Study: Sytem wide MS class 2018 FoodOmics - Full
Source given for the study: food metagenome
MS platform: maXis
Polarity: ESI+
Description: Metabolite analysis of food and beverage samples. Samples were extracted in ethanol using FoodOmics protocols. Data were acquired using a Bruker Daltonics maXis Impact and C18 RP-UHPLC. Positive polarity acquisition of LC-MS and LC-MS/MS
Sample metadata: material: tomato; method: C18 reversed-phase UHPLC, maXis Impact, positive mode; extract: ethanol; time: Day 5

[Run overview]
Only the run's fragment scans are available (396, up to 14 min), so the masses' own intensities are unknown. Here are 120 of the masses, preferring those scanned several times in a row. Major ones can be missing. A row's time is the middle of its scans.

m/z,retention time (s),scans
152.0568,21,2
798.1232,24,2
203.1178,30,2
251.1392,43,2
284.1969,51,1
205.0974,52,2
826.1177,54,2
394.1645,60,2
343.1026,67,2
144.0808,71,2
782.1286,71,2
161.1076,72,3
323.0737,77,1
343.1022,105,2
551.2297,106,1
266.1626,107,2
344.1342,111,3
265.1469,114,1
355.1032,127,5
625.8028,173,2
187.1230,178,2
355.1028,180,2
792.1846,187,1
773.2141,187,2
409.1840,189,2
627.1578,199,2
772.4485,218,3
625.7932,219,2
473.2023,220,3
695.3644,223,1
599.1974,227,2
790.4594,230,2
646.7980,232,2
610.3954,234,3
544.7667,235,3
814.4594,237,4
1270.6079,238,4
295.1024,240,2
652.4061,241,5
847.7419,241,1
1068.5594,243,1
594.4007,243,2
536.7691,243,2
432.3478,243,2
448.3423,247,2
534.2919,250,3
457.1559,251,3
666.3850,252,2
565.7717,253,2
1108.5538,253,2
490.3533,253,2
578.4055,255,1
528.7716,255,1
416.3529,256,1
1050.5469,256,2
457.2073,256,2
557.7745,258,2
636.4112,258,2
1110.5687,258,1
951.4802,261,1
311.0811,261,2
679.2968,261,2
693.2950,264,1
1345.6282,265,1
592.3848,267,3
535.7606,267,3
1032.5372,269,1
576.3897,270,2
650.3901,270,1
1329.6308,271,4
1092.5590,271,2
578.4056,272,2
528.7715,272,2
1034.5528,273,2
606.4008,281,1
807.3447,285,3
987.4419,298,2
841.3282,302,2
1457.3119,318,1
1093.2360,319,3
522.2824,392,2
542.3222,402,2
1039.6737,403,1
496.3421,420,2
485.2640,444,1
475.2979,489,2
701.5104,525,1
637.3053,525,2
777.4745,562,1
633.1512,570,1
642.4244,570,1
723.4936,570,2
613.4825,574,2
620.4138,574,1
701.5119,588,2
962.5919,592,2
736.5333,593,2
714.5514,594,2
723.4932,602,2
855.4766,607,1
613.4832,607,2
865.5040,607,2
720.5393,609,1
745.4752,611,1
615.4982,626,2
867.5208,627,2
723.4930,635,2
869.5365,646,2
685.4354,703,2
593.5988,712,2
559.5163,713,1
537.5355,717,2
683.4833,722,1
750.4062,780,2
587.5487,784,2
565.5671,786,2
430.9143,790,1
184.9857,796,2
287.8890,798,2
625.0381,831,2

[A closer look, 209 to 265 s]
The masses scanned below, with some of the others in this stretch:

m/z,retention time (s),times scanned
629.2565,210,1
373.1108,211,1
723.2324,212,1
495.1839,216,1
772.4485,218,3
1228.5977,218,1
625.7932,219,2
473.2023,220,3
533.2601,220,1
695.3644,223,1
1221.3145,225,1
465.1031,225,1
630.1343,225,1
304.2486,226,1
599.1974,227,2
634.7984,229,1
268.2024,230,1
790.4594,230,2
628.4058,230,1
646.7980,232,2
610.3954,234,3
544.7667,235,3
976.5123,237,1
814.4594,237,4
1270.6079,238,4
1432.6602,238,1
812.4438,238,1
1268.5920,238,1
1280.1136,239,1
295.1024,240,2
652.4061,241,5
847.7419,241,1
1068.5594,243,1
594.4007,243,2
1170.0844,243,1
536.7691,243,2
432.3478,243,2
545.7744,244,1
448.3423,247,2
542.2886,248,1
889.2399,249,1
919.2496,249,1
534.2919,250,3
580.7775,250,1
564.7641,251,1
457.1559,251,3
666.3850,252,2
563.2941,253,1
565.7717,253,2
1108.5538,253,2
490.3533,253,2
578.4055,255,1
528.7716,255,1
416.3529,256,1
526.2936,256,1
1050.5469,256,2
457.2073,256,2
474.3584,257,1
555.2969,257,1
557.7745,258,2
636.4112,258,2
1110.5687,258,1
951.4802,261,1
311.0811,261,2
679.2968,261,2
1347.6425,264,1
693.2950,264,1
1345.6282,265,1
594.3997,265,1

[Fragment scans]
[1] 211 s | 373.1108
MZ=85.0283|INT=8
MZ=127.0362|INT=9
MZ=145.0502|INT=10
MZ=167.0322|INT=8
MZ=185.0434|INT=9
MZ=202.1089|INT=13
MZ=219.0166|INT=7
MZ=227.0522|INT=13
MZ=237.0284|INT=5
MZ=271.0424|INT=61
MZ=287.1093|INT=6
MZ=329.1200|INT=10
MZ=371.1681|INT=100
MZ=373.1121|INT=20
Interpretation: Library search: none. No confident formula. Losses from the precursor: C6H10O4 to 227.0522. By mass alone: 85.0283 C4H5O2+.

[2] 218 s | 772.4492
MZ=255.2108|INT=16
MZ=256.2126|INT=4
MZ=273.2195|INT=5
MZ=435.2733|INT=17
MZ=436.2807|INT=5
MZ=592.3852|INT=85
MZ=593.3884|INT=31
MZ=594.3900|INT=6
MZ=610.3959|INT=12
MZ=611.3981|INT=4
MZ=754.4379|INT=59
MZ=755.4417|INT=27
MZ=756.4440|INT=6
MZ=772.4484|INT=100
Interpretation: Ion C39H66NO14+, likely [M+H]+ of C39H65NO14; structure open. (p = 0.84). Likely class: Steroids and steroid derivatives.
Peaks: m/z 255.2108 C19H27+ | m/z 435.2733 C25H39O6+ | m/z 592.3852 C33H54NO8+ | m/z 610.3959 C33H56NO9+ | m/z 754.4379 C39H64NO13+ (loss of H2O) | m/z 772.4484 C39H66NO14+ precursor

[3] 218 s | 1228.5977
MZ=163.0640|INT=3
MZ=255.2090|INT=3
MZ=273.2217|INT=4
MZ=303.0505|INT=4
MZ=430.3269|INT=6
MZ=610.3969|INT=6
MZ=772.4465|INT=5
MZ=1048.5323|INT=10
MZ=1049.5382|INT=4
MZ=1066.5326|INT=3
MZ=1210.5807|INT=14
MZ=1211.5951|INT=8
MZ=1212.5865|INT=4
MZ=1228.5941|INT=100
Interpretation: Ion C56H94NO28+, likely [M+H]+ of C56H93NO28; structure open. (p = 0.84). Likely class: Steroids and steroid derivatives.
Peaks: m/z 273.2217 C19H29O+ | m/z 303.0505 C15H11O7+ | m/z 772.4465 C39H66NO14+ | m/z 1048.5323 C50H82NO22+ | m/z 1066.5326 C54H82O21+• | m/z 1211.5951 C56H93NO27+• | m/z 1228.5941 C56H94NO28+ precursor
Possible structures for C56H93NO28 [M+H]+ (probability): 0.07 CC1C2NCC(COC3OC(CO)C(O)C(O)C3O)CC2(O)OC2CC3C4CCC5CC(OC6OC(CO)C(OC7OC(CO)C(O)C(OC8OCC(O)C(O)C8O)C7OC7OC(CO)C(O)C(O)C7O)C(O)C6O)CCC5(C)C4CCC3(C)C21 | 0.03 CC1C2C(CC3C4CCC5CC(OC6OC(CO)C(OC7OC(CO)C(O)C(OC8OCC(O)C(O)C8O)C7OC7OC(CO)C(O)C(O)C7O)C(O)C6O)CCC5(C)C4CCC32C)OC12NCC(COC1OC(CO)C(O)C(O)C1O)CC2O (in silico) | 0.90 none of these

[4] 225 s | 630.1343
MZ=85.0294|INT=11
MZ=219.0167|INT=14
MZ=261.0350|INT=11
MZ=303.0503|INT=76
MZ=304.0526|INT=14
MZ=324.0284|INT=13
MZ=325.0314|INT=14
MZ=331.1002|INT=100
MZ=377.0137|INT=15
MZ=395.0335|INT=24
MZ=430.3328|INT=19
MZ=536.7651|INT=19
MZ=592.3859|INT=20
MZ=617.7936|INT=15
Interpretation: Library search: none. No confident formula.

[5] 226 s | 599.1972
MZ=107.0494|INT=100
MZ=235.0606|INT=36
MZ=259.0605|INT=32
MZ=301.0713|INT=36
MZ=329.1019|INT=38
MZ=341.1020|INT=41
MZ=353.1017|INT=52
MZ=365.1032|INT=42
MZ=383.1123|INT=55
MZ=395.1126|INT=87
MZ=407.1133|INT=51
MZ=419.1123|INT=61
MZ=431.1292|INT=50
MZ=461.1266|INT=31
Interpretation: [M+H]+ of C27H34O15, probably Phloretin + C-Hex, C-Hex, O=C(CCc1ccc(O)cc1)c1c(O)c(C2OC(CO)C(O)C(O)C2O)c(O)c(C2OC(CO)C(O)C(O)C2O)c1O. (p = 0.76). Likely class: Linear 1,3-diarylpropanoids.
Peaks: m/z 107.0494 C7H7O+ hydroxybenzyl | m/z 235.0606 C12H11O5+ | m/z 259.0605 C14H11O5+ | m/z 301.0713 C16H13O6+ | m/z 329.1019 C18H17O6+ | m/z 341.1020 C19H17O6+ | m/z 419.1123 C24H19O7+
Possible structures for C27H34O15 [M+H]+ (probability): 0.76 Phloretin + C-Hex, C-Hex, O=C(CCc1ccc(O)cc1)c1c(O)c(C2OC(CO)C(O)C(O)C2O)c(O)c(C2OC(CO)C(O)C(O)C2O)c1O | 0.04 O=C(CCc1cc(C2OC(CO)C(O)C(O)C2O)c(O)c(C2OC(CO)C(O)C(O)C2O)c1)c1c(O)cc(O)cc1O | 0.20 none of these

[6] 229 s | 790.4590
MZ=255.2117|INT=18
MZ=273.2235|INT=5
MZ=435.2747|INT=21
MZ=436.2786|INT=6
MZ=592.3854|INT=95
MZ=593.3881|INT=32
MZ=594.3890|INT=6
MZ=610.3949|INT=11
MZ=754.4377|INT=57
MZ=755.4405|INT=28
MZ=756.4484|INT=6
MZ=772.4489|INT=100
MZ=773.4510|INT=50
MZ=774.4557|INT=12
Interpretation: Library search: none. No confident formula. Losses from the precursor: H2O to 772.4489, 2 H2O to 754.4377, C6H12O6 to 610.3949.

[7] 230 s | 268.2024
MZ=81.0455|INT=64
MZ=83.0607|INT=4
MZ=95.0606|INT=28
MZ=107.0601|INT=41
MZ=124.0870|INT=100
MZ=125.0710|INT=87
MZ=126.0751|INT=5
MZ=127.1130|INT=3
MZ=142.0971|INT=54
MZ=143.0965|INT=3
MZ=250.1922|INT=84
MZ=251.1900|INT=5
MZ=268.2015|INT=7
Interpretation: [M+H]+ of C14H25N3O2; best candidate, uncertain: CCCCCCCC(=O)NC(CO)Cc1cnc[nH]1. (p = 0.64). Likely class: Fatty Acyls.
Peaks: m/z 81.0455 C4H5N2+ | m/z 95.0606 C5H7N2+ | m/z 107.0601 C6H7N2+ | m/z 124.0870 C6H10N3+ | m/z 125.0710 C6H9N2O+ | m/z 142.0971 C6H12N3O+ | m/z 250.1922 C14H24N3O+ (loss of H2O) | m/z 268.2015 C14H26N3O2+ precursor
Possible structures for C14H25N3O2 [M+H]+ (probability): 0.64 CCCCCCCC(=O)NC(CO)Cc1cnc[nH]1 | 0.36 none of these

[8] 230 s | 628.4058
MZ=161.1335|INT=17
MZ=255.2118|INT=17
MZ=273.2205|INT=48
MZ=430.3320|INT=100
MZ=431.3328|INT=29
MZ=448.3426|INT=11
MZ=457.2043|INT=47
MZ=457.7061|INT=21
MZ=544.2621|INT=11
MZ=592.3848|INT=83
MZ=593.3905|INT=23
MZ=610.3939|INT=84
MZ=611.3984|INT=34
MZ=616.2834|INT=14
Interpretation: Best ion formula, uncertain: C33H58NO10+. Another ion of the same compound would help confirm this. (p = 0.89).
Peaks: m/z 161.1335 C12H17+ | m/z 255.2118 C19H27+ | m/z 273.2205 C19H29O+ | m/z 430.3320 C27H44NO3+ | m/z 448.3426 C27H46NO4+ | m/z 592.3848 C33H54NO8+ (loss of 2 H2O) | m/z 610.3939 C33H56NO9+ (loss of H2O)

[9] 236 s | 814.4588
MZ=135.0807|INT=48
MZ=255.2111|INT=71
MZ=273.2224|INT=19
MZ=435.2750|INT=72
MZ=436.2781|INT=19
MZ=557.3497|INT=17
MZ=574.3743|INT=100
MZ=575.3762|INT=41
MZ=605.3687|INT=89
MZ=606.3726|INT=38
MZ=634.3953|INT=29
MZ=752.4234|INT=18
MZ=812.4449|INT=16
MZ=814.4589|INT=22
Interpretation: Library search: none. No confident formula. Losses from the precursor: C6H12O6 to 634.3953. By mass alone: 135.0807 C9H11O+.

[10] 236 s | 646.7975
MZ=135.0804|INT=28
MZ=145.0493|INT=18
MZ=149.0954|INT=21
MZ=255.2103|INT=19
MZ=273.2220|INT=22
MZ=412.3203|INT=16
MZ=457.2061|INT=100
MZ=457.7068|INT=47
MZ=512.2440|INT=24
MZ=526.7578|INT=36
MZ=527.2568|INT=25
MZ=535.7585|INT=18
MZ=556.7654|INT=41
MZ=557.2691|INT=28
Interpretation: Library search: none. No confident formula. By mass alone: 135.0804 C9H11O+.

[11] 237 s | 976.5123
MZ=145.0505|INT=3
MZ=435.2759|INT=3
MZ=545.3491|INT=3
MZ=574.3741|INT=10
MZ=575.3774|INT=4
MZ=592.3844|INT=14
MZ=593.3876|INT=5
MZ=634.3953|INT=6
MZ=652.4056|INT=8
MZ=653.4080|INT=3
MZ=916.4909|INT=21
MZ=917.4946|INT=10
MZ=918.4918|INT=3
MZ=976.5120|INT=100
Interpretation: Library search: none. No confident formula. Losses from the precursor: C2H4O2 to 916.4909, C12H20O10 to 652.4056. By mass alone: 145.0505 C7H5N4+.

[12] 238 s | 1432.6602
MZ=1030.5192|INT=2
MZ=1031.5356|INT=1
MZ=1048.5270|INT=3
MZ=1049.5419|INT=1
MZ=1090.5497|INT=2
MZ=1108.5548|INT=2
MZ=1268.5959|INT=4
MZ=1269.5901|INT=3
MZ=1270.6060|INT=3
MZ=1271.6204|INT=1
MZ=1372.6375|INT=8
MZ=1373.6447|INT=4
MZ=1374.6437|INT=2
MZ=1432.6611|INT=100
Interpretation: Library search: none. No confident formula. Losses from the precursor: C2H4O2 to 1372.6375, C6H10O5 to 1270.6060, C12H20O10 to 1108.5548.

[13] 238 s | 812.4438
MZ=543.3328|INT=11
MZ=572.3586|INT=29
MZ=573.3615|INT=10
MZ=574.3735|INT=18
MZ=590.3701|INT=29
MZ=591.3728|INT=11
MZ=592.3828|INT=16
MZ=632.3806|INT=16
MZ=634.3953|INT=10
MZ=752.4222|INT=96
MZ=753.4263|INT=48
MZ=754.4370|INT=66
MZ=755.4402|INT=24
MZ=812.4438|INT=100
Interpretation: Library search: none. No confident formula. Losses from the precursor: C2H4O2 to 752.4222, C6H12O6 to 632.3806.

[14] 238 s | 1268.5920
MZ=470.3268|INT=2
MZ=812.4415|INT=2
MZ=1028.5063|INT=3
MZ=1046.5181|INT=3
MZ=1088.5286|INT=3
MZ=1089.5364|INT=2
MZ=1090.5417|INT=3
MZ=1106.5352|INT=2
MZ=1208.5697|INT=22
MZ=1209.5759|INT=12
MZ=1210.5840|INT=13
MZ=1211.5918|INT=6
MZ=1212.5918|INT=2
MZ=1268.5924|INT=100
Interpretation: Ion C58H94NO29+, likely [M+H]+ of C58H93NO29; structure open. (p = 0.86).
Peaks: m/z 470.3268 C29H44NO4+ | m/z 812.4415 C41H66NO15+ | m/z 1028.5063 C50H78NO21+ | m/z 1046.5181 C50H80NO22+ | m/z 1088.5286 C52H82NO23+ | m/z 1090.5417 C52H84NO23+ | m/z 1208.5697 C56H90NO27+ (loss of C2H4O2) | m/z 1209.5759 C56H91NO27+• | m/z 1210.5840 C56H92NO27+ (loss of C2H2O2) | m/z 1211.5918 C56H93NO27+• | m/z 1268.5924 C58H94NO29+ precursor

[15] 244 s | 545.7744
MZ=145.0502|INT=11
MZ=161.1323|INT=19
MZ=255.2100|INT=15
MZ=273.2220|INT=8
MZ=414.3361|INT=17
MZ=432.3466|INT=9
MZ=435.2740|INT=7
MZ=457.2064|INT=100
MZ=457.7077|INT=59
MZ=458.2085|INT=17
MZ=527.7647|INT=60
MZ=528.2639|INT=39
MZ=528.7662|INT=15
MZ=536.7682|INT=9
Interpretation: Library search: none. No confident formula. Losses from the precursor: H2O to 527.7647. By mass alone: 161.1323 C12H17+.

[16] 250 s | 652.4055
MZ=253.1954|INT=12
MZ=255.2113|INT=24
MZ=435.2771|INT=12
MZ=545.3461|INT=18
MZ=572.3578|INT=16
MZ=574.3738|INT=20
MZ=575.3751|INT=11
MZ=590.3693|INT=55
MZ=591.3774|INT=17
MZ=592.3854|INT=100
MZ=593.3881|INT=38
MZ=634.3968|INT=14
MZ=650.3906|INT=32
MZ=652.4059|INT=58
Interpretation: Ion C35H58NO10+, likely [M+H]+ of C35H57NO10; structure open. A better scan would help confirm this. (p = 0.80).
Peaks: m/z 253.1954 C19H25+ | m/z 255.2113 C19H27+ | m/z 545.3461 C32H49O7+ | m/z 572.3578 C33H50NO7+ | m/z 574.3738 C33H52NO7+ (loss of C2H6O3) | m/z 590.3693 C33H52NO8+ (loss of C2H6O2) | m/z 591.3774 C33H53NO8+• | m/z 592.3854 C33H54NO8+ (loss of C2H4O2) | m/z 634.3968 C35H56NO9+ (loss of H2O) | m/z 652.4059 C35H58NO10+ precursor
Possible structures for C35H57NO10 [M+H]+ (probability): 0.15 CC(=O)OC1CC(CO)CNC12OC1CC3C4CCC5CC(OC6OC(CO)C(O)C(O)C6O)CCC5(C)C4CCC3(C)C1C2C (in silico) | 0.85 none of these

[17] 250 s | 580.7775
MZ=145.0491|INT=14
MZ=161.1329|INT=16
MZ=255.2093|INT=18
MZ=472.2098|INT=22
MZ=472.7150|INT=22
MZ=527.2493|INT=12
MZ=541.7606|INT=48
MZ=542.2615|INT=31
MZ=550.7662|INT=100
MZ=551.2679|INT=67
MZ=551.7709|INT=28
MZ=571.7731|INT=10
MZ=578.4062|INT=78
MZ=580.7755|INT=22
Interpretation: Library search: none. No confident formula. Losses from the precursor: CH2O to 550.7662. By mass alone: 161.1329 C12H17+.

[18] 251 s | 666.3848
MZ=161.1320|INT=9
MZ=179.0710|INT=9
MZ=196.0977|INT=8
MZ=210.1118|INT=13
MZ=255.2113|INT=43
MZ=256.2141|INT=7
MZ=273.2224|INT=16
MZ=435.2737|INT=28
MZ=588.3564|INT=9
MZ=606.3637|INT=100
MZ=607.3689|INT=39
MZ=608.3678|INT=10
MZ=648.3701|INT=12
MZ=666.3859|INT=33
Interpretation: Best ion formula, uncertain: C35H56NO11+. (p = 0.59).
Peaks: m/z 161.1320 C12H17+ | m/z 179.0710 C10H11O3+ | m/z 196.0977 C10H14NO3+ | m/z 210.1118 C11H16NO3+ | m/z 255.2113 C19H27+ | m/z 273.2224 C19H29O+ | m/z 435.2737 C25H39O6+ | m/z 606.3637 C33H52NO9+ (loss of C2H4O2) | m/z 666.3859 C35H56NO11+ precursor
Possible structures for C35H55NO11 [M+H]+ (probability): 0.11 CC(=O)OC1CC(C(=O)O)CNC12OC1CC3C4CCC5CC(OC6OC(CO)C(O)C(O)C6O)CCC5(C)C4CCC3(C)C1C2C (in silico) | 0.89 none of these

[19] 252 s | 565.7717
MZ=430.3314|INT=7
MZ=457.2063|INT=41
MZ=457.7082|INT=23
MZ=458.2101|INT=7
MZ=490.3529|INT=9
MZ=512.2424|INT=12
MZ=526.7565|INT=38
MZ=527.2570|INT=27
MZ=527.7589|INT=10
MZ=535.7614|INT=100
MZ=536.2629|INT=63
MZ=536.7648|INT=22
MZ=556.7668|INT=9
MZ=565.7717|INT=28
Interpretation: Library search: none. No confident formula. Losses from the precursor: CH2O to 535.7614.

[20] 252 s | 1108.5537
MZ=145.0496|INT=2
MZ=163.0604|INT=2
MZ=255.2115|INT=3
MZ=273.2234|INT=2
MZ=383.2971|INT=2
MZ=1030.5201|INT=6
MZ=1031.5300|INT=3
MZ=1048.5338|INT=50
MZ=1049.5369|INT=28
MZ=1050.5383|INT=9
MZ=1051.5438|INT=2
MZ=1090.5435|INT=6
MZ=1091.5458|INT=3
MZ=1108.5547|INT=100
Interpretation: [M+H]+ of C52H85NO24; a weak lead is CC(=O)OC1C(C)CNC2C(C)C3C(CC4C5CCC6CC(OC7OC(CO)C(OC8OC(CO)C(O)C(OC9OCC(O)C(O)C9O)C8OC8OC(CO)C(O)C(O)C8O)C(O)C7O)CCC6(C)C5CCC43C)OC21O or something close to it. (p = 0.67). Likely class: Steroids and steroid derivatives. A better scan would help confirm this.
Peaks: m/z 145.0496 C6H9O4+ | m/z 163.0604 C6H11O5+ | m/z 255.2115 C19H27+ | m/z 1030.5201 C50H80NO21+ (loss of C2H6O3) | m/z 1048.5338 C50H82NO22+ (loss of C2H4O2) | m/z 1090.5435 C52H84NO23+ (loss of H2O) | m/z 1108.5547 C52H86NO24+ precursor
Possible structures for C52H85NO24 [M+H]+ (probability): 0.14 CC(=O)OC1C(C)CNC2C(C)C3C(CC4C5CCC6CC(OC7OC(CO)C(OC8OC(CO)C(O)C(OC9OCC(O)C(O)C9O)C8OC8OC(CO)C(O)C(O)C8O)C(O)C7O)CCC6(C)C5CCC43C)OC21O | 0.04 CC(=O)OC1CC(CO)CNC12OC1CC3C4CCC5CC(OC6OC(CO)C(OC7OC(CO)C(O)C(OC8OCC(O)C(O)C8O)C7OC7OC(CO)C(O)C(O)C7O)C(O)C6O)CCC5(C)C4CCC3(C)C1C2C (in silico) | 0.82 none of these

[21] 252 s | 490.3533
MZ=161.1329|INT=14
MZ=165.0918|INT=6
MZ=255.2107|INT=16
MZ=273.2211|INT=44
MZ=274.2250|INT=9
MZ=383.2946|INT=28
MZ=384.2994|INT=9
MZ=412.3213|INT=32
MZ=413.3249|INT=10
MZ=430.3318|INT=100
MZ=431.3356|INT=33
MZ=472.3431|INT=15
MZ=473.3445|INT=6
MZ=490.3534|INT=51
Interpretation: Ion C29H48NO5+, likely [M+H]+ of C29H47NO5; structure open. (p = 0.94). Likely class: Steroids and steroid derivatives.
Peaks: m/z 161.1329 C12H17+ | m/z 165.0918 C10H13O2+ | m/z 255.2107 C19H27+ | m/z 273.2211 C19H29O+ | m/z 383.2946 C26H39O2+ | m/z 412.3213 C27H42NO2+ (loss of C2H6O3) | m/z 430.3318 C27H44NO3+ (loss of C2H4O2) | m/z 472.3431 C29H46NO4+ (loss of H2O) | m/z 490.3534 C29H48NO5+ precursor
Possible structures for C29H47NO5 [M+H]+ (probability): 0.15 CC(=O)OC1CC(CO)CNC12OC1CC3C4CCC5CC(O)CCC5(C)C4CCC3(C)C1C2C (in silico) | 0.03 CC(=O)OC1CCC2(C)C(CCC3C2CCC2(C)C3CC3OC4(NCC(CO)CC4O)C(C)C32)C1 (in silico) | 0.82 none of these

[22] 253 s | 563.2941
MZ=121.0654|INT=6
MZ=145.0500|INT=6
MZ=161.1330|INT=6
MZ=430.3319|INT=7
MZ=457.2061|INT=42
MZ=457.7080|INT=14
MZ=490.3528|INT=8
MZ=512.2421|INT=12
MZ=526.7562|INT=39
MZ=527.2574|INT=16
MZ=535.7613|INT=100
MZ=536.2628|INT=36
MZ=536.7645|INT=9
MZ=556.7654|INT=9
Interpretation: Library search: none. No confident formula. By mass alone: 161.1330 C12H17+, 145.0500 C6H9O4+.

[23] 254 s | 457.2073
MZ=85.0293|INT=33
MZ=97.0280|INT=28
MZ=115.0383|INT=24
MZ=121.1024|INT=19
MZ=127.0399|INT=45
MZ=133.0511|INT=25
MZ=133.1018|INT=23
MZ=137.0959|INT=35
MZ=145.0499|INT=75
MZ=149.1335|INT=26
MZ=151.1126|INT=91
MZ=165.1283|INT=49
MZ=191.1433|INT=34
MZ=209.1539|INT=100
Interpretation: Ion C22H33O10+, likely [M+H]+ of C22H32O10; structure open. (p = 0.93). Likely class: Fatty Acyls.
Peaks: m/z 85.0293 C4H5O2+ | m/z 97.0280 C5H5O2+ | m/z 115.0383 C5H7O3+ | m/z 127.0399 C6H7O3+ | m/z 133.1018 C10H13+ | m/z 137.0959 C9H13O+ | m/z 145.0499 C6H9O4+ | m/z 149.1335 C11H17+ | m/z 151.1126 C10H15O+ | m/z 165.1283 C11H17O+ | m/z 191.1433 C13H19O+ | m/z 209.1539 C13H21O2+
Possible structures for C22H32O10 [M+H]+ (probability): 0.15 CC1=CC(=O)CC(C)(C)C1C=CC(C)OC1OC(COC(=O)CC(=O)O)C(O)C(O)C1O (in silico) | 0.85 none of these

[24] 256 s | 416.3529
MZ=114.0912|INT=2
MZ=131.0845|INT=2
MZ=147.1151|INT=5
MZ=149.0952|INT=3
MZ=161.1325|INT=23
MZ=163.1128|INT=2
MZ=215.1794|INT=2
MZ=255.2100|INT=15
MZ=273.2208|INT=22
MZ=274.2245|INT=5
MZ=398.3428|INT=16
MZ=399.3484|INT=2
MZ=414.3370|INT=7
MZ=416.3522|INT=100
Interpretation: Level 3: C27H45NO2 | [M+H]+ | Tomatidine or isomer | CC12CCC(O)CC1CCC1C2CCC2(C)C1CC1OC3(CCC(C)CN3)C(C)C12. (Lipids and lipid-like molecules > Steroids and steroid derivatives).
Peaks: m/z 114.0912 C6H12NO+ | m/z 161.1325 C12H17+ | m/z 255.2100 C19H27+ | m/z 273.2208 C19H29O+ | m/z 398.3428 C27H44NO+ (loss of H2O) | m/z 416.3522 C27H46NO2+ precursor

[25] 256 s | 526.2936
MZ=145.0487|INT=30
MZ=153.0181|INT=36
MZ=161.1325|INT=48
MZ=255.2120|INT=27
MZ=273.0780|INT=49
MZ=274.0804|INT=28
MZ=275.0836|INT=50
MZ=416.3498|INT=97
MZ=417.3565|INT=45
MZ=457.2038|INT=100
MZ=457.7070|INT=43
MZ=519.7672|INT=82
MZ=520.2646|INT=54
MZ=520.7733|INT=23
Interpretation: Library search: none. No confident formula. By mass alone: 161.1325 C12H17+.

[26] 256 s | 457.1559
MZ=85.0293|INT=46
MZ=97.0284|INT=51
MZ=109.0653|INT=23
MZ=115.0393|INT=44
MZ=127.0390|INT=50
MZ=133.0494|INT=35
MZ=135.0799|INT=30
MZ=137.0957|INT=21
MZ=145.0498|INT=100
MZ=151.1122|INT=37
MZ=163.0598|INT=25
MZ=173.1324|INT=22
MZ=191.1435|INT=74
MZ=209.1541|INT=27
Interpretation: Composition C17H29O14+; not identified further. (p = 0.92).
Peaks: m/z 85.0293 C4H5O2+ | m/z 97.0284 C5H5O2+ | m/z 109.0653 C7H9O+ | m/z 115.0393 C5H7O3+ | m/z 127.0390 C6H7O3+ | m/z 133.0494 C5H9O4+ | m/z 135.0799 C9H11O+ | m/z 137.0957 C9H13O+ | m/z 145.0498 C6H9O4+ | m/z 151.1122 C10H15O+ | m/z 163.0598 C6H11O5+ | m/z 173.1324 C13H17+ | m/z 191.1435 C13H19O+ | m/z 209.1541 C13H21O2+

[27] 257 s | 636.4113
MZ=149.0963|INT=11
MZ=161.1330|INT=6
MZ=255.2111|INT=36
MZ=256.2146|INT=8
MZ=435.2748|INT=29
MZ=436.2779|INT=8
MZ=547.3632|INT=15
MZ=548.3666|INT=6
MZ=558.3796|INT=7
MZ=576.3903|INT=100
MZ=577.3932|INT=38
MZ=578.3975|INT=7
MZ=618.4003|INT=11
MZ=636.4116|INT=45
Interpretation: Ion C35H58NO9+, likely [M+H]+ of C35H57NO9; structure open. (p = 0.95). Likely class: Steroids and steroid derivatives.
Peaks: m/z 149.0963 C10H13O+ | m/z 161.1330 C12H17+ | m/z 255.2111 C19H27+ | m/z 435.2748 C25H39O6+ | m/z 547.3632 C32H51O7+ (loss of C3H7NO2) | m/z 558.3796 C33H52NO6+ (loss of C2H6O3) | m/z 576.3903 C33H54NO7+ (loss of C2H4O2) | m/z 618.4003 C35H56NO8+ (loss of H2O) | m/z 636.4116 C35H58NO9+ precursor
Possible structures for C35H57NO9 [M+H]+ (probability): 0.19 CC(=O)OC1CC(C)CNC12OC1CC3C4CCC5CC(OC6OC(CO)C(O)C(O)C6O)CCC5(C)C4CCC3(C)C1C2C (in silico) | 0.81 none of these

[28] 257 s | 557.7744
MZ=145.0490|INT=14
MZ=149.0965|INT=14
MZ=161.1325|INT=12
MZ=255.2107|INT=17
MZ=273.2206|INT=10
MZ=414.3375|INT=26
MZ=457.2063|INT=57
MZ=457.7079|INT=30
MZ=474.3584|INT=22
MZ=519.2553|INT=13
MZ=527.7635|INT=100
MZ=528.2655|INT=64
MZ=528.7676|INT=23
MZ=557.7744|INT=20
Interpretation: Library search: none. No confident formula. Losses from the precursor: CH2O to 527.7635. By mass alone: 161.1325 C12H17+, 149.0965 C10H13O+.

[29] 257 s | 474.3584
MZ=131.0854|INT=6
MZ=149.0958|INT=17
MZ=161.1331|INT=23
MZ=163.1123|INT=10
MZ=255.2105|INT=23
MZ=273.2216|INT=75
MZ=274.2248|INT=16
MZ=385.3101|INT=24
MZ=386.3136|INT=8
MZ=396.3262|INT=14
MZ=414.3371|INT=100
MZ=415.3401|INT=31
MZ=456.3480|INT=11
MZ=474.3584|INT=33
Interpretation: Composition C29H48NO4+; not identified further. (p = 0.99). Likely class: Steroids and steroid derivatives.
Peaks: m/z 131.0854 C10H11+ | m/z 149.0958 C10H13O+ | m/z 161.1331 C12H17+ | m/z 163.1123 C11H15O+ | m/z 255.2105 C19H27+ | m/z 273.2216 C19H29O+ | m/z 385.3101 C26H41O2+ (loss of C3H7NO2) | m/z 396.3262 C27H42NO+ (loss of C2H6O3) | m/z 414.3371 C27H44NO2+ (loss of C2H4O2) | m/z 456.3480 C29H46NO3+ (loss of H2O) | m/z 474.3584 C29H48NO4+ precursor

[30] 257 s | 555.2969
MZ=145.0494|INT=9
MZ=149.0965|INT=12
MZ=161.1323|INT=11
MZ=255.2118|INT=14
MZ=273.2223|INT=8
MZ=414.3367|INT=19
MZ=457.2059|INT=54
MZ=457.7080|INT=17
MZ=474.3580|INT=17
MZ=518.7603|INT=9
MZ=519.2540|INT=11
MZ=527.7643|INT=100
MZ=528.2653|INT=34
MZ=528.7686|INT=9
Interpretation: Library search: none. No confident formula. By mass alone: 161.1323 C12H17+, 149.0965 C10H13O+, 145.0494 C6H9O4+.

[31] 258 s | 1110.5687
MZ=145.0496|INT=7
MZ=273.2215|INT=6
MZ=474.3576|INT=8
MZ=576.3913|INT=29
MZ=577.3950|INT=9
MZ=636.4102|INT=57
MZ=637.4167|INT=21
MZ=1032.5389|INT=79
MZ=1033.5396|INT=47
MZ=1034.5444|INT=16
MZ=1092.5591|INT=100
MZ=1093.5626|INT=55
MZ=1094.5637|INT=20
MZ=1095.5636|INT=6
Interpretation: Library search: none. No confident formula. Losses from the precursor: H2O to 1092.5591. By mass alone: 145.0496 C6H9O4+.

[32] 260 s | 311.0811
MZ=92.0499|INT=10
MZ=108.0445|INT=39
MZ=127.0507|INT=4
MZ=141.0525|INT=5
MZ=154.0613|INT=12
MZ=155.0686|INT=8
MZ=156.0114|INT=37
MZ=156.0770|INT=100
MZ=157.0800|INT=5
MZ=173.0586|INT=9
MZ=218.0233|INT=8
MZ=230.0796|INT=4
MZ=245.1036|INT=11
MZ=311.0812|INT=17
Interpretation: [M+H]+ of C12H14N4O4S, probably Sulfadimethoxine, COc1cc(NS(=O)(=O)c2ccc(N)cc2)nc(OC)n1. (p = 0.79). Likely class: Benzene and substituted derivatives.
Peaks: m/z 92.0499 C6H6N+ from *c1ccc(N)cc1 | m/z 108.0445 C6H6NO+ | m/z 154.0613 C6H8N3O2+ from *Nc1cc(OC)nc(OC)n1 | m/z 156.0114 C6H6NO2S+ from *S(=O)(=O)c1ccc(N)cc1 | m/z 156.0770 C6H10N3O2+ from *Nc1cc(OC)nc(OC)n1 | m/z 218.0233 C6H8N3O4S+ from *S(=O)(=O)Nc1cc(OC)nc(OC)n1 | m/z 245.1036 C12H13N4O2+ (loss of H2O2S) | m/z 311.0812 C12H15N4O4S+ precursor
Possible structures for C12H14N4O4S [M+H]+ (probability): 0.79 Sulfadimethoxine, COc1cc(NS(=O)(=O)c2ccc(N)cc2)nc(OC)n1 | 0.09 sulphamoprine, COc1cc(OC)nc(NS(=O)(=O)c2ccc(N)cc2)n1 | 0.05 Sulfadoxine, COc1ncnc(NS(=O)(=O)c2ccc(N)cc2)c1OC | 0.07 none of these

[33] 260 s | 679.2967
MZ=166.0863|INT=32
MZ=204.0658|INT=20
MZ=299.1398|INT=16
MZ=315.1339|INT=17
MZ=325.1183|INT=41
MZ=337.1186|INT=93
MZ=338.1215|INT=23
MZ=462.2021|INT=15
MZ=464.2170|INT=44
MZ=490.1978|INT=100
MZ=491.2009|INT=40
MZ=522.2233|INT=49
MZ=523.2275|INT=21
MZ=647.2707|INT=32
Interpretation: [M+H]+ of C35H42N4O10; best candidate, uncertain: Hv-NCC-1, COC(=O)C1C(=O)c2c([nH]c(Cc3[nH]c(C=O)c(C)c3CCO)c2C)C1c1[nH]c(CC2NC(=O)C(C(O)CO)=C2C)c(C)c1CCC(=O)O. (p = 0.69). Likely class: Tetrapyrroles and derivatives.
Peaks: m/z 166.0863 C9H12NO2+ | m/z 204.0658 C11H10NO3+ | m/z 299.1398 C17H19N2O3+ | m/z 315.1339 C17H19N2O4+ | m/z 325.1183 C18H17N2O4+ | m/z 337.1186 C19H17N2O4+ | m/z 462.2021 C26H28N3O5+ | m/z 464.2170 C26H30N3O5+ | m/z 490.1978 C27H28N3O6+ | m/z 522.2233 C28H32N3O7+ | m/z 647.2707 C34H39N4O9+ (loss of CH4O)
Possible structures for C35H42N4O10 [M+H]+ (probability): 0.69 Hv-NCC-1, COC(=O)C1C(=O)c2c([nH]c(Cc3[nH]c(C=O)c(C)c3CCO)c2C)C1c1[nH]c(CC2NC(=O)C(C(O)CO)=C2C)c(C)c1CCC(=O)O | 0.31 none of these

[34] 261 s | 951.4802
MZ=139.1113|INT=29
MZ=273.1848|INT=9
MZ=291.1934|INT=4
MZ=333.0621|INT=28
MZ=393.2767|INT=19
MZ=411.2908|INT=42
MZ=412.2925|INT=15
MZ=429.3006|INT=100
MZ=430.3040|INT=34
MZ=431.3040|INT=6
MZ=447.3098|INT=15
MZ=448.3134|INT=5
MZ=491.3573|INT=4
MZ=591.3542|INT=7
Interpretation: Ion C45H75O21+, likely [M+H]+ of C45H74O21; structure open. (p = 0.80). Likely class: Steroids and steroid derivatives.
Peaks: m/z 139.1113 C9H15O+ | m/z 273.1848 C18H25O2+ | m/z 411.2908 C27H39O3+ | m/z 429.3006 C27H41O4+ | m/z 447.3098 C27H43O5+ | m/z 491.3573 C26H51O8+ | m/z 591.3542 C33H51O9+

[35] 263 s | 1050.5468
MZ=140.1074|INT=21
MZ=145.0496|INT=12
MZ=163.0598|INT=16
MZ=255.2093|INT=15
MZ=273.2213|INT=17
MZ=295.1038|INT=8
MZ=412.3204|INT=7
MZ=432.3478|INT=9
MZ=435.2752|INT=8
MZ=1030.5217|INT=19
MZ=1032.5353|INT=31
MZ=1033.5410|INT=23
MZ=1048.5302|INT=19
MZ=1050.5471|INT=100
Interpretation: Best ion formula, uncertain: C50H84NO22+. (p = 0.52).
Peaks: m/z 145.0496 C6H9O4+ | m/z 163.0598 C6H11O5+ | m/z 273.2213 C19H29O+ | m/z 412.3204 C27H42NO2+ | m/z 432.3478 C27H46NO3+ | m/z 435.2752 C25H39O6+ | m/z 1032.5353 C50H82NO21+ (loss of H2O) | m/z 1050.5471 C50H84NO22+ precursor

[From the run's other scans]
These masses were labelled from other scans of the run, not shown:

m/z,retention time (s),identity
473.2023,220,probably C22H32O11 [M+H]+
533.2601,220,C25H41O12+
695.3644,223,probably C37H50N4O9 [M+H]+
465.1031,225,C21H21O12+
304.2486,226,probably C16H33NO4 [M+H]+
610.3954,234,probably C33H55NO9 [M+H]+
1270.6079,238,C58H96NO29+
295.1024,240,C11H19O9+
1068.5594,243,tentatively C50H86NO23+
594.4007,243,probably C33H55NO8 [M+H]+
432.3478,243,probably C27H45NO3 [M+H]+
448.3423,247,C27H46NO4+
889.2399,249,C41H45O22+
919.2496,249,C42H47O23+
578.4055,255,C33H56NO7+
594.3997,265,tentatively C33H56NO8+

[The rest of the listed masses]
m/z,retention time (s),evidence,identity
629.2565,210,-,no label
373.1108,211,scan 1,no label
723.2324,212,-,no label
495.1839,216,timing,probably [M+Na]+ of the molecule that gives 473.2023 (C22H32O11)
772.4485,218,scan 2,probably C39H65NO14 [M+H]+
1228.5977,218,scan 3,probably C56H93NO28 [M+H]+
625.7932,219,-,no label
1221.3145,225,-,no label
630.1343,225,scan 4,no label
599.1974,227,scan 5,"likely Phloretin + C-Hex, C-Hex, C27H34O15 [M+H]+"
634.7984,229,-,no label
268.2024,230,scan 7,"tentatively CCCCCCCC(=O)NC(CO)Cc1cnc[nH]1, C14H25N3O2 [M+H]+"
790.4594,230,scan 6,no label
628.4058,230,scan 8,tentatively C33H58NO10+
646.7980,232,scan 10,no label
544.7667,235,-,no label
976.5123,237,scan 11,no label
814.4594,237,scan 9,no label
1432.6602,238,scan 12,no label
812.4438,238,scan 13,no label
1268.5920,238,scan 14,probably C58H93NO29 [M+H]+
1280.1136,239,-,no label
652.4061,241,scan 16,probably C35H57NO10 [M+H]+
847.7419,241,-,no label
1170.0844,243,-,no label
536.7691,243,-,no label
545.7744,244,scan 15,no label
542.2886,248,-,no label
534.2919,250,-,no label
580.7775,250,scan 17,no label
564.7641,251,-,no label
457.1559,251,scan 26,C17H29O14+
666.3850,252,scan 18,tentatively C35H56NO11+
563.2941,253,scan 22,no label
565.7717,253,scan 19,no label
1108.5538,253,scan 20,"tentatively CC(=O)OC1C(C)CNC2C(C)C3C(CC4C5CCC6CC(OC7OC(CO)C(OC8OC(CO)C(O)C(OC9OCC(O)C(O)C9O)C8OC8OC(CO)C(O)C(O)C8O)C(O)C7O)CCC6(C)C5CCC43C)OC21O or an isomer, C52H85NO24 [M+H]+"
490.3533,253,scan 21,probably C29H47NO5 [M+H]+
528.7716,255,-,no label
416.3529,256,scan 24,"tentatively Tomatidine or an isomer, C27H45NO2 [M+H]+"
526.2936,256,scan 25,no label
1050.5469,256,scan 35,tentatively C50H84NO22+
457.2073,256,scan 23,probably C22H32O10 [M+H]+
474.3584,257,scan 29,C29H48NO4+
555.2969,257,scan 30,no label
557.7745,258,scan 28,no label
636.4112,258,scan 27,probably C35H57NO9 [M+H]+
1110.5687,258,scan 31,no label
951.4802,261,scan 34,probably C45H74O21 [M+H]+
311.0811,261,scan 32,"likely Sulfadimethoxine, C12H14N4O4S [M+H]+, often an added standard"
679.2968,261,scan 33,"tentatively Hv-NCC-1, C35H42N4O10 [M+H]+"
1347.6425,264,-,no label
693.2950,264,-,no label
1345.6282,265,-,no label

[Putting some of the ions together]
- At 220 s, 2 masses probably come from one molecule, C22H32O11: 473.2023 [M+H]+ and 495.1839 [M+Na]+.